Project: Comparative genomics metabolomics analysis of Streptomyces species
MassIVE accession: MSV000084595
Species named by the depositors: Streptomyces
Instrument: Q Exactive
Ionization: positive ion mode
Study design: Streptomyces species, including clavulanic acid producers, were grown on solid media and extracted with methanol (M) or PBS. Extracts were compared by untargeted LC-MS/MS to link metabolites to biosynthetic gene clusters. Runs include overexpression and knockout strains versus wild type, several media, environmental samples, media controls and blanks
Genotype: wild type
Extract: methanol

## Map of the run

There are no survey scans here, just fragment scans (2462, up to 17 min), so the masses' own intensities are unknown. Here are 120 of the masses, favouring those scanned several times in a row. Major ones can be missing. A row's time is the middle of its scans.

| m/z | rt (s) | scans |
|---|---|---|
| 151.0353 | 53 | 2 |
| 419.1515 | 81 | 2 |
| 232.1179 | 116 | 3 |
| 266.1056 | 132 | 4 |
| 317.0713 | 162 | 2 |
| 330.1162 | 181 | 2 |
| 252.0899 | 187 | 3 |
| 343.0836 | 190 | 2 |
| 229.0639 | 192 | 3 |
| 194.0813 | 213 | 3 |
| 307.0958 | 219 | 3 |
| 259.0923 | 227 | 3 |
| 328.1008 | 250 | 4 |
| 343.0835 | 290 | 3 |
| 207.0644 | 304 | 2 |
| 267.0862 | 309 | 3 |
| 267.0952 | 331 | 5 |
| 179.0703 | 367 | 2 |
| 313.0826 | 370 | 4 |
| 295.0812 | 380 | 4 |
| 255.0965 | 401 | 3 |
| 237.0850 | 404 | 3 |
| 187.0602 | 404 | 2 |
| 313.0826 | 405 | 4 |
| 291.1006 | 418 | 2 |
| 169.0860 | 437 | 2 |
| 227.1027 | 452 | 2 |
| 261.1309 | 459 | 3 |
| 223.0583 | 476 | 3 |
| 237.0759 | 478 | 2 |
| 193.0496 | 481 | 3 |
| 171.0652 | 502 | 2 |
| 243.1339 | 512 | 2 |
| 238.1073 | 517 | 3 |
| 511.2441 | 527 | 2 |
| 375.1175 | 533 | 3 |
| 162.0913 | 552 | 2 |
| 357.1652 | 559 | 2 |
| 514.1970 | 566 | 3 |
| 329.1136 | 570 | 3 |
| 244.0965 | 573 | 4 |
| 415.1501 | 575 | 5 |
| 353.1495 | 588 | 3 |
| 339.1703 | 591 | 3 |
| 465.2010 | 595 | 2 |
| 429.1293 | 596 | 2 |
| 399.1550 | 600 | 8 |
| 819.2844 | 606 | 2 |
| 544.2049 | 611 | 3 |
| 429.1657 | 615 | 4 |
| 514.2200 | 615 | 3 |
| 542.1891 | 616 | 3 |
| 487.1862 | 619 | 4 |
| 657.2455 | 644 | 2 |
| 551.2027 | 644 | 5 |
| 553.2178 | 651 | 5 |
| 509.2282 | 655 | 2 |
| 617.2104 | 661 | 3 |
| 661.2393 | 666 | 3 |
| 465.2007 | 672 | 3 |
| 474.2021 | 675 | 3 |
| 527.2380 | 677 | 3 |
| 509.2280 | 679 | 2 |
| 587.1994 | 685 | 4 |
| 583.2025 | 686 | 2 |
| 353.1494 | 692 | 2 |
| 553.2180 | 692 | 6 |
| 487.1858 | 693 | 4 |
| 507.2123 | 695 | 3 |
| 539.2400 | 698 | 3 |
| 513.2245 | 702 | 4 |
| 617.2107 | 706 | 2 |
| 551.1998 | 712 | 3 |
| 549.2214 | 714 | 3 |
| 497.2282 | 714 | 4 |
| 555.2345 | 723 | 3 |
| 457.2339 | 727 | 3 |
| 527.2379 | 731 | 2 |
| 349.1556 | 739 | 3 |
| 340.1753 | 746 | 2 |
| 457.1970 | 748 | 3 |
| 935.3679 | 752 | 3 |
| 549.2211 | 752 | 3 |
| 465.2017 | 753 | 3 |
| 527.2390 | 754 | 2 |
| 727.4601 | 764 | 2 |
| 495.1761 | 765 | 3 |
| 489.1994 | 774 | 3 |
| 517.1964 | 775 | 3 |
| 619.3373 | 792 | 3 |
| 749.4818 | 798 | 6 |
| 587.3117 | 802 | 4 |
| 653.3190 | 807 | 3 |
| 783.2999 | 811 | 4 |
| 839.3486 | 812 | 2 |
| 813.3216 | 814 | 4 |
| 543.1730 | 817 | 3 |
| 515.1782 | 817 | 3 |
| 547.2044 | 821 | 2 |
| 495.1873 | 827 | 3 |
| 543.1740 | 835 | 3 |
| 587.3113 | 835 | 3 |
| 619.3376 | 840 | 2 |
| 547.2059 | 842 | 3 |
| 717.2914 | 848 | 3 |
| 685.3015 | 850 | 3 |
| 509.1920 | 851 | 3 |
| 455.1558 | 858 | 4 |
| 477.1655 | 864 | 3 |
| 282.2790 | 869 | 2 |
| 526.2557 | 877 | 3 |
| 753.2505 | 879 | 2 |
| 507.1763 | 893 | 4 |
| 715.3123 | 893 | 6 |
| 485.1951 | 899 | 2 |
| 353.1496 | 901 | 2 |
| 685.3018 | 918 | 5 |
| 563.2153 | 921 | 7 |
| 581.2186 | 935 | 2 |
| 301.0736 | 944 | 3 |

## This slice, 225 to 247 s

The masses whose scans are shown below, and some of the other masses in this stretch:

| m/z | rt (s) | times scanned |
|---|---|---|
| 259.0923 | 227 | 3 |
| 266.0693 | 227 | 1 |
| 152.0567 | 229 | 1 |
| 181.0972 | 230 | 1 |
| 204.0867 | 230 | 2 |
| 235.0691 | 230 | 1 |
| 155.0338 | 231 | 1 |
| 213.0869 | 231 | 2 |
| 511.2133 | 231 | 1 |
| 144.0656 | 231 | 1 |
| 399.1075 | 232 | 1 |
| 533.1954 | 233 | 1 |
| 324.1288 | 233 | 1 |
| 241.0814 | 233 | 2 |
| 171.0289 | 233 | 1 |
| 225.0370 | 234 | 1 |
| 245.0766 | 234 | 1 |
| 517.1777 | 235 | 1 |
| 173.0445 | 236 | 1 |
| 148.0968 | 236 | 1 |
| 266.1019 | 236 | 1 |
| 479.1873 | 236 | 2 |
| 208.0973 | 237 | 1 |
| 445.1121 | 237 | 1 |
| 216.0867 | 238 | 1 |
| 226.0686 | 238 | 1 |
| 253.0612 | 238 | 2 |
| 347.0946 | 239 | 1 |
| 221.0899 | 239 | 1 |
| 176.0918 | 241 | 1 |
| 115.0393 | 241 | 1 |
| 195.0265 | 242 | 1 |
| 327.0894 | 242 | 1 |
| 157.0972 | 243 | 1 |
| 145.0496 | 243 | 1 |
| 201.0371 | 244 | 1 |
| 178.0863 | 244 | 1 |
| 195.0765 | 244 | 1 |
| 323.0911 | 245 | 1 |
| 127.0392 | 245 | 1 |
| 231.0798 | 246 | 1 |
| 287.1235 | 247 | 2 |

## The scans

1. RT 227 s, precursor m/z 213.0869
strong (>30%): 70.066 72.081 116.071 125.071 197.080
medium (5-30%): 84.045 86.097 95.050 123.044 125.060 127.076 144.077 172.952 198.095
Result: C9H13N2O4+; most likely C9H12N2O4 as [M+H]+. No structure assigned. Likely class: Carboxylic acids and derivatives.
Annotated peaks:
- 70.066 C4H8N+
- 72.081 C4H10N+
- 84.045 C4H6NO+
- 95.050 C6H7O+
- 116.071 C5H10NO2+
- 123.044 C7H7O2+
- 125.060 C7H9O2+
- 125.071 C6H9N2O+
- 127.076 C7H11O2+

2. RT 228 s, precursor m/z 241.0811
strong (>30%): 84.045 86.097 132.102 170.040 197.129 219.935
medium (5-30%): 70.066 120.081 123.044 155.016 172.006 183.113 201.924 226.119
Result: Small ions: 132.102 C6H14NO2+, 123.044 C7H7O2+, 86.097 C5H12N+, 84.045 C4H6NO+. Commonly read as 86.097 (leucine or isoleucine immonium), 84.045 (glutamate or glutamine fragment), though other structures fit.

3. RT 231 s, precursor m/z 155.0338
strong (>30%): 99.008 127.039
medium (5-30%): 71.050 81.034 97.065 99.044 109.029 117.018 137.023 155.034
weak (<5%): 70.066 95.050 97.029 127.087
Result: Ion formula C7H7O4+; adduct and structure open.
Candidates for C7H8O5 [M+H-H2O]+, with the chance of each:
- 4-(3-hydroxyprop-2-enoxy)-4-oxobut-2-enoic acid, O=C(O)C=CC(=O)OCC=CO: 16%
- 4-(1-hydroxyprop-2-enoxy)-4-oxobut-2-enoic acid, C=CC(O)OC(=O)C=CC(=O)O: 4%
- 4-oxo-4-(2-oxopropoxy)but-2-enoic acid, CC(=O)COC(=O)C=CC(=O)O: 4%
- 5-Methylmaleylacetate, CC(C(=O)O)C(=O)C=CC(=O)O: 3%
- not listed: 73%
Annotated peaks:
- 71.050 C4H7O+
- 81.034 C5H5O+
- 99.008 C4H3O3+
- 99.044 C5H7O2+
- 109.029 C6H5O2+
- 117.018 C4H5O4+
- 127.039 C6H7O3+
- 137.023 C7H5O3+
- 155.034 C7H7O4+ precursor

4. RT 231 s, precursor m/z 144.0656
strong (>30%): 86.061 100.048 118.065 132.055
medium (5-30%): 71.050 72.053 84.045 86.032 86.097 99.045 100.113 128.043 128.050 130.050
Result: Tentative composition C6H10NO3+. Possibly formed in the source. Much of the strong signal is not assigned to this ion.

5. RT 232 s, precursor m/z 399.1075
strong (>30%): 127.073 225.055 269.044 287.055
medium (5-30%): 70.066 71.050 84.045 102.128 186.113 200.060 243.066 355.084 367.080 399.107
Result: Small ions: 102.128 C6H16N+.

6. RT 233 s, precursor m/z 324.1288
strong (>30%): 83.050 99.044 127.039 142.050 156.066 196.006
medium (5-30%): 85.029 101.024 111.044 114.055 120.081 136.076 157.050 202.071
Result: Tentative composition C12H22NO9+. A better scan would help confirm this.
Annotated peaks:
- 83.050 C5H7O+
- 85.029 C4H5O2+
- 99.044 C5H7O2+
- 101.024 C4H5O3+
- 111.044 C6H7O2+
- 114.055 C5H8NO2+
- 120.081 C8H10N+
- 127.039 C6H7O3+
- 136.076 C8H10NO+
- 142.050 C6H8NO3+
- 156.066 C7H10NO3+
- 157.050 C7H9O4+
- 202.071 C8H12NO5+

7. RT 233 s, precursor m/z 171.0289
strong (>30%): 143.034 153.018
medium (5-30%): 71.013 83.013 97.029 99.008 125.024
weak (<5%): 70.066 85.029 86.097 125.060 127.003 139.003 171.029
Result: Ion formula C7H7O5+; adduct and structure open.
Candidates for C7H6O5 [M+H]+, with the chance of each:
- 2,5-dihydroxy-3-methoxycyclohexa-2,5-diene-1,4-dione, COC1=C(O)C(=O)C=C(O)C1=O: 20%
- 1,7-dihydroxyhepta-1,6-diene-3,4,5-trione, O=C(C=CO)C(=O)C(=O)C=CO: 11%
- COC1=C(O)C(=O)C(O)=CC1=O (in silico): 4%
- not listed: 65%
Annotated peaks:
- 71.013 C3H3O2+
- 83.013 C4H3O2+
- 97.029 C5H5O2+
- 99.008 C4H3O3+
- 125.024 C6H5O3+
- 143.034 C6H7O4+
- 153.018 C7H5O4+
- 171.029 C7H7O5+ precursor

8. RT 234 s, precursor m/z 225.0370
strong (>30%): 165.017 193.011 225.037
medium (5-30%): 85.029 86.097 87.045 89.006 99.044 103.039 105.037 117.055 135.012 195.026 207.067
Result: Precursor loses CH2O to 195.026, CH4O to 193.011, C2H4O2 to 165.017. Small ions: 117.055 C5H9O3+, 103.039 C4H7O3+, 99.044 C5H7O2+, 87.045 C4H7O2+, 85.029 C4H5O2+.

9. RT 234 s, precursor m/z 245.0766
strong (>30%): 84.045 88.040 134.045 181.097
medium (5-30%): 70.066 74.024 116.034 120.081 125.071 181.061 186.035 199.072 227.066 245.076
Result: [M+H]+ of C9H12N2O6; a weak lead is PyroGlu-Asp, O=C(O)CC(NC(=O)C1CCC(=O)N1)C(=O)O or something close to it.
Candidates for C9H12N2O6 [M+H]+, with the chance of each:
- PyroGlu-Asp, O=C(O)CC(NC(=O)C1CCC(=O)N1)C(=O)O: 46%
- not listed: 54%
Annotated peaks:
- 70.066 C4H8N+
- 74.024 C2H4NO2+
- 84.045 C4H6NO+
- 88.040 C3H6NO2+
- 116.034 C4H6NO3+
- 120.081 C8H10N+
- 125.071 C6H9N2O+
- 134.045 C4H8NO4+
- 181.061 C8H9N2O3+
- 199.072 C8H11N2O4+
- 227.066 C9H11N2O5+
- 245.076 C9H13N2O6+ precursor

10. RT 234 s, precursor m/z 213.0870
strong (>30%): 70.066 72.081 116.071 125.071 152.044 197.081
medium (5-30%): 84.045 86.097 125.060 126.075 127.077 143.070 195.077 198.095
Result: Tentative composition C9H13N2O4+.
Annotated peaks:
- 70.066 C4H8N+
- 72.081 C4H10N+
- 84.045 C4H6NO+
- 116.071 C5H10NO2+
- 125.060 C7H9O2+
- 125.071 C6H9N2O+
- 127.077 C7H11O2+
- 143.070 C7H11O3+
- 195.077 C9H11N2O3+

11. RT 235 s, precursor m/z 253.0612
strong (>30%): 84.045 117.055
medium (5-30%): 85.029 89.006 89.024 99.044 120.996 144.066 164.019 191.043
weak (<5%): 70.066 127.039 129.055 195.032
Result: Ranked ion formulas (unconfirmed): C14H9N2O3+, score 0.25. Small ions: 99.044 C5H7O2+, 85.029 C4H5O2+, 84.045 C4H6NO+. Commonly read as 84.045 (glutamate or glutamine fragment), though other structures fit.

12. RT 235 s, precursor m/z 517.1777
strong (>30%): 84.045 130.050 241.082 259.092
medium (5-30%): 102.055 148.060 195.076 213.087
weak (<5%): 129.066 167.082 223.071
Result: Ion formula C20H29N4O12+; adduct and structure open. Likely class: Carboxylic acids and derivatives.
Annotated peaks:
- 84.045 C4H6NO+
- 102.055 C4H8NO2+
- 130.050 C5H8NO3+
- 148.060 C5H10NO4+
- 167.082 C8H11N2O2+
- 195.076 C9H11N2O3+
- 213.087 C9H13N2O4+
- 241.082 C10H13N2O5+
- 259.092 C10H15N2O6+

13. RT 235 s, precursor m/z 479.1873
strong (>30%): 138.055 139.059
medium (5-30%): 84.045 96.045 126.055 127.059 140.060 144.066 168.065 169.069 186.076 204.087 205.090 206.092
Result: Likely (NAG)(NAM)-None, CC(=O)NC1C(OC2C(CO)OC(O)C(NC(C)=O)C2OC(C)C(=O)O)OC(CO)C(O)C1O or a close isomer (C19H32N2O13, [M+H-H2O]+). Likely class: Organooxygen compounds.
Candidates, with the chance of each:
- (NAG)(NAM)-None, CC(=O)NC1C(OC2C(CO)OC(O)C(NC(C)=O)C2OC(C)C(=O)O)OC(CO)C(O)C1O as [M+H-H2O]+: 12%
- (NAG)(anNAM)-None, CC(=O)NC1C(OC2C3COC(O3)C(NC(C)=O)C2OC(C)C(=O)O)OC(CO)C(O)C1O as [M+H]+: 4%
- not listed: 84%
Annotated peaks:
- 84.045 C4H6NO+
- 96.045 C5H6NO+
- 126.055 C6H8NO2+
- 138.055 C7H8NO2+
- 144.066 C6H10NO3+
- 168.065 C8H10NO3+
- 186.076 C8H12NO4+
- 204.087 C8H14NO5+

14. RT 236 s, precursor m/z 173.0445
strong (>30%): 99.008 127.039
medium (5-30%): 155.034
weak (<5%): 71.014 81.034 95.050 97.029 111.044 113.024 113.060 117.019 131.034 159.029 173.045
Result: C7H9O5+; most likely C7H8O5 as [M+H]+. No structure assigned.
Annotated peaks:
- 99.008 C4H3O3+
- 113.024 C5H5O3+
- 117.019 C4H5O4+
- 127.039 C6H7O3+
- 155.034 C7H7O4+
- 173.045 C7H9O5+ precursor

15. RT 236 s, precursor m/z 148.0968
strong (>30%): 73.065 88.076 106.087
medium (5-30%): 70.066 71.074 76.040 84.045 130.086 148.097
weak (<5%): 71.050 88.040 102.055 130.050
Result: Ion formula C6H14NO3+; adduct and structure open. Likely class: Carboxylic acids and derivatives.
Annotated peaks:
- 70.066 C4H8N+
- 71.050 C4H7O+
- 73.065 C4H9O+
- 76.040 C2H6NO2+
- 84.045 C4H6NO+
- 88.076 C4H10NO+
- 106.087 C4H12NO2+
- 130.086 C6H12NO2+
- 148.097 C6H14NO3+ precursor

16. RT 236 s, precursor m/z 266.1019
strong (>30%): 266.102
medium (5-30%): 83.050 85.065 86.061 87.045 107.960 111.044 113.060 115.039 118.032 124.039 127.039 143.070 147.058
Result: Formula only (level 4): C13H15NO5, [M+H]+.
Annotated peaks:
- 83.050 C5H7O+
- 85.065 C5H9O+
- 86.061 C4H8NO+
- 87.045 C4H7O2+
- 111.044 C6H7O2+
- 113.060 C6H9O2+
- 115.039 C5H7O3+
- 124.039 C6H6NO2+
- 127.039 C6H7O3+
- 143.070 C7H11O3+
- 266.102 C13H16NO5+ precursor

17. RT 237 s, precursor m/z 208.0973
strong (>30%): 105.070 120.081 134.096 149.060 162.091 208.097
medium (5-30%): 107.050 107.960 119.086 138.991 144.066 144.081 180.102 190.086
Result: Tentative composition C11H14NO3+.
Annotated peaks:
- 105.070 C8H9+
- 107.050 C7H7O+
- 119.086 C9H11+
- 120.081 C8H10N+
- 134.096 C9H12N+
- 144.066 C6H10NO3+
- 144.081 C10H10N+
- 149.060 C9H9O2+
- 162.091 C10H12NO+
- 180.102 C10H14NO2+
- 190.086 C11H12NO2+
- 208.097 C11H14NO3+ precursor

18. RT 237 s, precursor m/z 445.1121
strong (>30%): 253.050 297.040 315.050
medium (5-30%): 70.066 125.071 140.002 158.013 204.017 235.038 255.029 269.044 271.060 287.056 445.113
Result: Ranked ion formulas (unconfirmed): C16H22N4O9P+, score 0.28. Small ions: 125.071 C6H9N2O+.

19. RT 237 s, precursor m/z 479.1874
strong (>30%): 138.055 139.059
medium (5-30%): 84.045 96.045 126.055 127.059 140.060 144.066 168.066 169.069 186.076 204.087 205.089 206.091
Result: Likely (NAG)(NAM)-None, CC(=O)NC1C(OC2C(CO)OC(O)C(NC(C)=O)C2OC(C)C(=O)O)OC(CO)C(O)C1O or a close isomer (C19H32N2O13, [M+H-H2O]+). Likely class: Organooxygen compounds.
Candidates, with the chance of each:
- (NAG)(NAM)-None, CC(=O)NC1C(OC2C(CO)OC(O)C(NC(C)=O)C2OC(C)C(=O)O)OC(CO)C(O)C1O as [M+H-H2O]+: 12%
- (NAG)(anNAM)-None, CC(=O)NC1C(OC2C3COC(O3)C(NC(C)=O)C2OC(C)C(=O)O)OC(CO)C(O)C1O as [M+H]+: 4%
- not listed: 84%
Annotated peaks:
- 84.045 C4H6NO+
- 96.045 C5H6NO+
- 126.055 C6H8NO2+
- 138.055 C7H8NO2+
- 144.066 C6H10NO3+
- 168.066 C8H10NO3+
- 186.076 C8H12NO4+
- 204.087 C8H14NO5+
- 205.089 C15H11N+•

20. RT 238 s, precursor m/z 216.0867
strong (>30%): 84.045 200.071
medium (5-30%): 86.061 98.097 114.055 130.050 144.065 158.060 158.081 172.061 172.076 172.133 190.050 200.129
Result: Tentative composition C9H14NO5+.
Annotated peaks:
- 84.045 C4H6NO+
- 86.061 C4H8NO+
- 98.097 C6H12N+
- 114.055 C5H8NO2+
- 130.050 C5H8NO3+
- 144.065 C6H10NO3+
- 158.081 C7H12NO3+
- 172.061 C7H10NO4+

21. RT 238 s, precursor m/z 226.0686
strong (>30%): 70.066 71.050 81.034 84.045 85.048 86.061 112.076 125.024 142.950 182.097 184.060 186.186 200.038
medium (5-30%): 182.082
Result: Ion formula C8H13NNaO5+; adduct and structure open. This ion alone may not settle the call.
Annotated peaks:
- 70.066 C4H8N+
- 71.050 C4H7O+
- 81.034 C5H5O+
- 84.045 C4H6NO+
- 86.061 C4H8NO+
- 112.076 C6H10NO+
- 125.024 C6H5O3+
- 184.060 C8H10NO4+

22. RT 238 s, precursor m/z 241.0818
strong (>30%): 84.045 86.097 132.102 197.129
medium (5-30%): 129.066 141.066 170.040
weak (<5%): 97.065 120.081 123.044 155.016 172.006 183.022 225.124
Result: Ion formula C10H13N2O5+; adduct and structure open. A better scan would help confirm this.

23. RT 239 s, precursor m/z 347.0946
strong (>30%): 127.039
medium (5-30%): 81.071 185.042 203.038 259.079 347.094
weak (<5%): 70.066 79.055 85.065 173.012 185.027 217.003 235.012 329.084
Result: Tentative composition C12H20NaO10+. A better scan would help confirm this.
Annotated peaks:
- 81.071 C6H9+
- 127.039 C6H7O3+
- 185.042 C6H10NaO5+
- 259.079 C9H16NaO7+
- 347.094 C12H20NaO10+ precursor

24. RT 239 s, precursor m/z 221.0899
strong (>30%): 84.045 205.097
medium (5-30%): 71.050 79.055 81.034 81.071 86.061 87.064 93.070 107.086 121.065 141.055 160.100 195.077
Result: Tentative composition C9H14N2NaO3+. This ion alone may not settle the call.
Annotated peaks:
- 71.050 C4H7O+
- 79.055 C6H7+
- 81.034 C5H5O+
- 81.071 C6H9+
- 84.045 C4H6NO+
- 86.061 C4H8NO+
- 93.070 C7H9+
- 107.086 C8H11+
- 121.065 C8H9O+
- 141.055 C7H9O3+

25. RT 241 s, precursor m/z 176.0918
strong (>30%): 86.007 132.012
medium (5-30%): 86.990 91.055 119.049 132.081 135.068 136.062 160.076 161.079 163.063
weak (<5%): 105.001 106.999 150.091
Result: Tentative composition C7H14NO4+. Much of the strong signal is not assigned to this ion.

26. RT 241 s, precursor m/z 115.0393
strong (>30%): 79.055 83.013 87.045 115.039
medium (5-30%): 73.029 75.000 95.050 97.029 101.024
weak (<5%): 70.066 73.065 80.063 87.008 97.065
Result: Precursor loses H2O to 97.029, CO to 87.045, CH4O to 83.013. Small ions: 101.024 C4H5O3+, 97.029 C5H5O2+, 87.045 C4H7O2+, 83.013 C4H3O2+.

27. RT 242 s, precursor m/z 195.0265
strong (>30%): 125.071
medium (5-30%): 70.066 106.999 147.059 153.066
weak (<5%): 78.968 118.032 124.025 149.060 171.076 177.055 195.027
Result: Not annotated.

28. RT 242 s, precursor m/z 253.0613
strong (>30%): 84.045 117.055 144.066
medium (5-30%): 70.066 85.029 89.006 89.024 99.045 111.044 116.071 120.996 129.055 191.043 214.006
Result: Small ions: 116.071 C5H10NO2+, 111.044 C6H7O2+, 99.045 C5H7O2+, 85.029 C4H5O2+, 84.045 C4H6NO+. Commonly read as 84.045 (glutamate or glutamine fragment), though other structures fit.

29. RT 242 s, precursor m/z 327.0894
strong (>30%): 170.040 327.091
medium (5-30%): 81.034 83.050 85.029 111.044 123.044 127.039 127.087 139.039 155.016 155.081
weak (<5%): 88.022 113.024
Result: Small ions: 139.039 C7H7O3+, 127.087 C6H11N2O+, 127.039 C6H7O3+, 123.044 C7H7O2+, 111.044 C6H7O2+, 83.050 C5H7O+.

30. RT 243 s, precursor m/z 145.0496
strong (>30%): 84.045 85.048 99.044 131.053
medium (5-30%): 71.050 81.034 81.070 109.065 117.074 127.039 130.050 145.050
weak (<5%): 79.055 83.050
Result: Ion formula C6H9O4+; adduct and structure open.

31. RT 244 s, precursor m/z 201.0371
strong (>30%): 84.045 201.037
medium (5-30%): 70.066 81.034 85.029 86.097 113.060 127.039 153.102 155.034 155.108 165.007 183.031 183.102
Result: Small ions: 85.029 C4H5O2+.

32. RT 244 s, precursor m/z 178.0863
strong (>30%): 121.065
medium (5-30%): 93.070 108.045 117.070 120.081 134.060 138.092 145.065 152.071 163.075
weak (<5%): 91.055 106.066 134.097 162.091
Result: [M+H-H2O]+ of C10H13NO3; a weak lead is N-Acetyldopamine, CC(=O)NCCc1ccc(O)c(O)c1 or something close to it.
Candidates for C10H13NO3 [M+H-H2O]+, with the chance of each:
- N-Acetyldopamine, CC(=O)NCCc1ccc(O)c(O)c1: 32%
- 2-hydroxy-N-[2-(4-hydroxyphenyl)ethyl]acetamide, O=C(CO)NCCc1ccc(O)cc1 (in silico): 3%
- not listed: 65%
Annotated peaks:
- 91.055 C7H7+
- 93.070 C7H9+
- 106.066 C7H8N+
- 108.045 C6H6NO+
- 117.070 C9H9+
- 120.081 C8H10N+
- 121.065 C8H9O+
- 134.060 C8H8NO+
- 134.097 C9H12N+
- 152.071 C8H10NO2+

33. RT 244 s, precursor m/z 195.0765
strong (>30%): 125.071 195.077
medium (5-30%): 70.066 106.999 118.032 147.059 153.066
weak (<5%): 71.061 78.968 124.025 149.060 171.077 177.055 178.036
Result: Ion formula C9H11N2O3+; adduct and structure open.
Annotated peaks:
- 70.066 C4H8N+
- 125.071 C6H9N2O+
- 153.066 C7H9N2O2+
- 195.077 C9H11N2O3+ precursor

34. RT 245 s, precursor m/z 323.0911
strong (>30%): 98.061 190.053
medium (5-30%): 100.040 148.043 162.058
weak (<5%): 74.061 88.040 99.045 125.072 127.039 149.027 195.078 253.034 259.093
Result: C11H19N2O7S+; most likely C11H18N2O7S as [M+H]+. No structure assigned. Likely class: Carboxylic acids and derivatives.
Candidates for C11H18N2O7S [M+H]+, with the chance of each:
- CC(=O)NC(CCS(C)=O)C(=O)NC(CC(=O)O)C(=O)O (in silico): 16%
- not listed: 84%
Annotated peaks:
- 98.061 C5H8NO+
- 100.040 C4H6NO2+
- 148.043 C5H10NO2S+
- 162.058 C6H12NO2S+
- 190.053 C7H12NO3S+
- 259.093 C10H15N2O6+

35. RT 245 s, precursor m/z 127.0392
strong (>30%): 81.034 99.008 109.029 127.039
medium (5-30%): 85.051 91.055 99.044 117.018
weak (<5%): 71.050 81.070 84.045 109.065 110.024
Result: Ion formula C6H7O3+; adduct and structure open.
Annotated peaks:
- 71.050 C4H7O+
- 81.034 C5H5O+
- 99.008 C4H3O3+
- 99.044 C5H7O2+
- 109.029 C6H5O2+
- 127.039 C6H7O3+ precursor

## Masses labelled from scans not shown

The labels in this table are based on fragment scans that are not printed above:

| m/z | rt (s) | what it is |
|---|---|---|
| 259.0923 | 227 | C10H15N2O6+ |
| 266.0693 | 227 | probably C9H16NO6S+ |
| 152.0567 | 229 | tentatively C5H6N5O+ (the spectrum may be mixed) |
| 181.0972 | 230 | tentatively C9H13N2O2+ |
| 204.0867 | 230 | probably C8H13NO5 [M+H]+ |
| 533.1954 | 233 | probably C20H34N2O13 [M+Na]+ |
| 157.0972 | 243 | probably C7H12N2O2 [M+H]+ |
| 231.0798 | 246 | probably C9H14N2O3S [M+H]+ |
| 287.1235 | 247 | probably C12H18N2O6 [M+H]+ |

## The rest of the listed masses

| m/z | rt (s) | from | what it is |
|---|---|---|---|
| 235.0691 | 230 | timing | probably [M+Na]+ of the molecule that gives 213.0869 (C9H12N2O4) |
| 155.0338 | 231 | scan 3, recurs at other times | C7H7O4+ (perhaps background, or a peak's tail) |
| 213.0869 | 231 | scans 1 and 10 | probably C9H12N2O4 [M+H]+ |
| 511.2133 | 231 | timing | probably [M+H]+ of the molecule that gives 533.1954 (C20H34N2O13) |
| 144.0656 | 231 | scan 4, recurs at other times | tentatively C6H10NO3+ (the spectrum may be mixed) (perhaps background, or a peak's tail) |
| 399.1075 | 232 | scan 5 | not assigned |
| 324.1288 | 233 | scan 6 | tentatively C12H22NO9+ |
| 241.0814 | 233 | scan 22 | probably C10H13N2O5+ |
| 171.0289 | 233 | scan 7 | C7H7O5+ |
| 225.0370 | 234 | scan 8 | not assigned |
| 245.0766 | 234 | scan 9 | tentatively PyroGlu-Asp or an isomer, C9H12N2O6 [M+H]+ |
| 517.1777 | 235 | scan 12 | C20H29N4O12+ |
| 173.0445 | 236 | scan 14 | probably C7H8O5 [M+H]+ |
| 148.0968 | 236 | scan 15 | C6H14NO3+ |
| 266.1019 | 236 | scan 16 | probably C13H15NO5 [M+H]+ |
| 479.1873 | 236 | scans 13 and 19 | likely (NAG)(NAM)-None or an isomer, C19H32N2O13 [M+H-H2O]+ |
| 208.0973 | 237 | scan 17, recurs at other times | tentatively C11H14NO3+ (perhaps background, or a peak's tail) |
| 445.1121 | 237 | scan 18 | not assigned |
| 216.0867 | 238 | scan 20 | tentatively C9H14NO5+ |
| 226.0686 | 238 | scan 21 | probably C8H13NNaO5+ |
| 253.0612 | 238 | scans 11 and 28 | not assigned |
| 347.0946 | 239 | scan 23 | tentatively C12H20NaO10+ |
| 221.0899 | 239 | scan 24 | tentatively C9H14N2NaO3+ |
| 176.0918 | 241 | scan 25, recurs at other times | tentatively C7H14NO4+ (the spectrum may be mixed) (perhaps background, or a peak's tail) |
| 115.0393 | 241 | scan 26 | not assigned |
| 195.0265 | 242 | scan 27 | not assigned |
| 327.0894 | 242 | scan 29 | not assigned |
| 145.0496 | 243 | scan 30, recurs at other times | probably C6H9O4+ (perhaps background, or a peak's tail) |
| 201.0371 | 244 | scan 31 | not assigned |
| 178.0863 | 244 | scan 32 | tentatively N-Acetyldopamine or an isomer, C10H13NO3 [M+H-H2O]+ |
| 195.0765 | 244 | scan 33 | C9H11N2O3+ |
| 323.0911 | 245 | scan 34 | probably C11H18N2O7S [M+H]+ |
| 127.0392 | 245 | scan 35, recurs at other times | C6H7O3+ (perhaps background, or a peak's tail) |

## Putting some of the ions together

- At 231 s, 2 masses probably come from one molecule, C9H12N2O4: 213.0869 [M+H]+ and 235.0691 [M+Na]+.
- At 233 s, 2 masses probably come from one molecule, C20H34N2O13: 533.1954 [M+Na]+ and 511.2133 [M+H]+.